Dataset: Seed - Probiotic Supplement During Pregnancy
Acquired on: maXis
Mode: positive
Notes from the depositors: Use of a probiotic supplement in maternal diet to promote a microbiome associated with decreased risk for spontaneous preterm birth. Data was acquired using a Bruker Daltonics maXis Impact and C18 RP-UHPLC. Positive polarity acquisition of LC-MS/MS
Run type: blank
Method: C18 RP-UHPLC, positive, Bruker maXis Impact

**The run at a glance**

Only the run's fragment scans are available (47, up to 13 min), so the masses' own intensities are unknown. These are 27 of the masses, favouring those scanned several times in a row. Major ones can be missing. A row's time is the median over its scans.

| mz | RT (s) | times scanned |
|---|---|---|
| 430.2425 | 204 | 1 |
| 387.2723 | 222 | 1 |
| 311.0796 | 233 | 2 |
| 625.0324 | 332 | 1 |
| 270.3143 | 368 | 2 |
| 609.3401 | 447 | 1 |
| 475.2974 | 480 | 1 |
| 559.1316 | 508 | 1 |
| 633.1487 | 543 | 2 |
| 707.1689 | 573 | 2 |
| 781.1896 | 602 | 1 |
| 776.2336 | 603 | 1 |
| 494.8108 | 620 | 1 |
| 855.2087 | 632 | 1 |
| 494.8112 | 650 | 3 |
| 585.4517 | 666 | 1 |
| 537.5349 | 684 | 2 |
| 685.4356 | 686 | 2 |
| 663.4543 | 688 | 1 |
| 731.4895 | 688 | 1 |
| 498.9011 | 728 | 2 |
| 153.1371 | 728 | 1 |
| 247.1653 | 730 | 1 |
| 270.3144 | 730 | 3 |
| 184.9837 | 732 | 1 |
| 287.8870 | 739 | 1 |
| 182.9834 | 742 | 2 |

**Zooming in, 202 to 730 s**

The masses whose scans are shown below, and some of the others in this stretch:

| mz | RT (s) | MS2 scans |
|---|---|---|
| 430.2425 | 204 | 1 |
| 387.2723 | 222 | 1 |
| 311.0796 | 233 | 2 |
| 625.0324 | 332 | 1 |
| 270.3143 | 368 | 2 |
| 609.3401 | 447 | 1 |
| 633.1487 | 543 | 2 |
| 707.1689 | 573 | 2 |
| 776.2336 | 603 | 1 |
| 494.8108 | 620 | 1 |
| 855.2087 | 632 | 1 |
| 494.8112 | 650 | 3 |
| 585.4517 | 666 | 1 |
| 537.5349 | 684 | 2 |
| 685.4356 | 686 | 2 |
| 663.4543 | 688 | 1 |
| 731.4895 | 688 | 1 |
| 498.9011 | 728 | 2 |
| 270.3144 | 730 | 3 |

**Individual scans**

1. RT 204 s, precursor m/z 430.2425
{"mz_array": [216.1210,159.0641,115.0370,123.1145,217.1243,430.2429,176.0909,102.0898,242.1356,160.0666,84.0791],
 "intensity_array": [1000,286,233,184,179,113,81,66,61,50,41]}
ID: [M+H]+ of C21H35NO8, probably COC(=O)CCC(=O)OCCN1C(C)(C)CC(OC(=O)CCC(=O)OC)CC1(C)C. Likely class: Carboxylic acids and derivatives.
Candidates for C21H35NO8 [M+H]+, with the chance of each:
- COC(=O)CCC(=O)OCCN1C(C)(C)CC(OC(=O)CCC(=O)OC)CC1(C)C: 78%
- something else: 22%
Annotated peaks:
- 84.0791 C5H10N+ tetrahydropyridinium (piperidine type)
- 102.0898 C5H12NO+
- 159.0641 C7H11O4+ (piece *CCOC(=O)CCC(=O)OC)
- 176.0909 C7H14NO4+
- 216.1210 C10H18NO4+
- 430.2429 C21H36NO8+ (precursor)

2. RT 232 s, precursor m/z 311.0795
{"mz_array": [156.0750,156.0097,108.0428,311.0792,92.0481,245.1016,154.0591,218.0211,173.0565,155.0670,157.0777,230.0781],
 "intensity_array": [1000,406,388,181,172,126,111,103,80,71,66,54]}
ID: Ion formula C12H15N4O4S+; adduct and structure open. Likely class: Benzene and substituted derivatives. This scan alone may not settle the call.
Annotated peaks:
- 92.0481 C6H6N+
- 173.0565 C6H9N2O4+
- 245.1016 C12H13N4O2+
- 311.0792 C12H15N4O4S+ (precursor)

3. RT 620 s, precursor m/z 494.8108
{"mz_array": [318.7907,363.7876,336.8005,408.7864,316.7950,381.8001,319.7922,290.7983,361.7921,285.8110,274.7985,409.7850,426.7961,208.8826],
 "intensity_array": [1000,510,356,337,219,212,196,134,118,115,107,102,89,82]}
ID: Reads as inorganic or metal-containing ion.

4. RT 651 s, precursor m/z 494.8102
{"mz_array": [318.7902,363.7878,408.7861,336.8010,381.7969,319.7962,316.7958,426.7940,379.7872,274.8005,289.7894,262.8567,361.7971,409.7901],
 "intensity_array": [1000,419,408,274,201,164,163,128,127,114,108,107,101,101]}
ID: Reads as inorganic or metal-containing ion.

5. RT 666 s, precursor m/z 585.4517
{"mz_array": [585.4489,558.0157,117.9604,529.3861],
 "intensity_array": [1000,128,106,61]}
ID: Ion formula C35H62NaO5+; adduct and structure open. Another ion of the same compound would help confirm this.

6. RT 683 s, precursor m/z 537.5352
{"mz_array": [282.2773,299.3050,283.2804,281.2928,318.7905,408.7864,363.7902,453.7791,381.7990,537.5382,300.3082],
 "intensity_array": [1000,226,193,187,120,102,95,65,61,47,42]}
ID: Tentatively N-[2-(hexadecanoylamino)ethyl]hexadecanamide, CCCCCCCCCCCCCCCC(=O)NCCNC(=O)CCCCCCCCCCCCCCC or a related isomer (C34H68N2O2, [M+H]+). Likely class: Fatty Acyls. This scan alone may not settle the call.
Annotated peaks:
- 281.2928 C18H37N2+
- 282.2773 C18H36NO+
- 299.3050 C18H39N2O+
- 537.5382 C34H69N2O2+ (precursor)

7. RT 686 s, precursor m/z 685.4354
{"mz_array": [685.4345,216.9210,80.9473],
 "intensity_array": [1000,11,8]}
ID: Ion formula probably C42H63NaO4P+. Another ion of the same compound would help confirm this.

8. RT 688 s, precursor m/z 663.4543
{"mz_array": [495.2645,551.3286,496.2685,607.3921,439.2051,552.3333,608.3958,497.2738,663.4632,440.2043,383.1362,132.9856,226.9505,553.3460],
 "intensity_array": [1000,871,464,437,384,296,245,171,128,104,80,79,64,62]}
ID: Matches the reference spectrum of Tris(2,4-di-tert-butylphenyl)phosphate. Formula C42H63O4P, ion [M+H]+, structure CC(C)(C)c1ccc(OP(=O)(Oc2ccc(C(C)(C)C)cc2C(C)(C)C)Oc2ccc(C(C)(C)C)cc2C(C)(C)C)c(C(C)(C)C)c1.
Annotated peaks:
- 439.2051 C26H32O4P+
- 495.2645 C30H40O4P+
- 551.3286 C34H48O4P+
- 607.3921 C38H56O4P+

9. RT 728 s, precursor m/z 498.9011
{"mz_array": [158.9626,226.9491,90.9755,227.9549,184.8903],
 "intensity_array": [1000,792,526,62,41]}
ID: Reads as salt cluster ion.

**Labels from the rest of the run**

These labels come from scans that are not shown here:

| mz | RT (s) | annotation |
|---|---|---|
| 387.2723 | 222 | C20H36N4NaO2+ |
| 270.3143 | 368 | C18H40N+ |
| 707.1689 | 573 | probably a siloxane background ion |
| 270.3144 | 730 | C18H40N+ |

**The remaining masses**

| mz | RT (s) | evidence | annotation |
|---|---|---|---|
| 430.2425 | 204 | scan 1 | likely COC(=O)CCC(=O)OCCN1C(C)(C)CC(OC(=O)CCC(=O)OC)CC1(C)C, C21H35NO8 [M+H]+, usually a lab contaminant |
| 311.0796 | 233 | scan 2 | probably C12H15N4O4S+ |
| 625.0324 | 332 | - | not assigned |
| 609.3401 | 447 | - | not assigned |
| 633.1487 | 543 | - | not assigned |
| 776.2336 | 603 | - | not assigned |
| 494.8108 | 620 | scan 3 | probably an inorganic or metal-containing ion |
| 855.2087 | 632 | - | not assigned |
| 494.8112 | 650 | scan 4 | probably an inorganic or metal-containing ion |
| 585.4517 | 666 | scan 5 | probably C35H62NaO5+ |
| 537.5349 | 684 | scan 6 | tentatively N-[2-(hexadecanoylamino)ethyl]hexadecanamide or an isomer, C34H68N2O2 [M+H]+, usually a lab contaminant |
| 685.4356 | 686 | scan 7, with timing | probably [M+Na]+ of the molecule that gives 663.4543 (putatively Tris(2,4-di-tert-butylphenyl)phosphate), usually a lab contaminant |
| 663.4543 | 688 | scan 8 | putatively Tris(2,4-di-tert-butylphenyl)phosphate, C42H63O4P [M+H]+, usually a lab contaminant |
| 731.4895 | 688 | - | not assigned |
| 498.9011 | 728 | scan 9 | probably a salt cluster ion |

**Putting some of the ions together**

- At 688 s, 2 masses probably come from one molecule, putatively Tris(2,4-di-tert-butylphenyl)phosphate (C42H63O4P), usually a lab contaminant: 663.4543 [M+H]+ and 685.4356 [M+Na]+.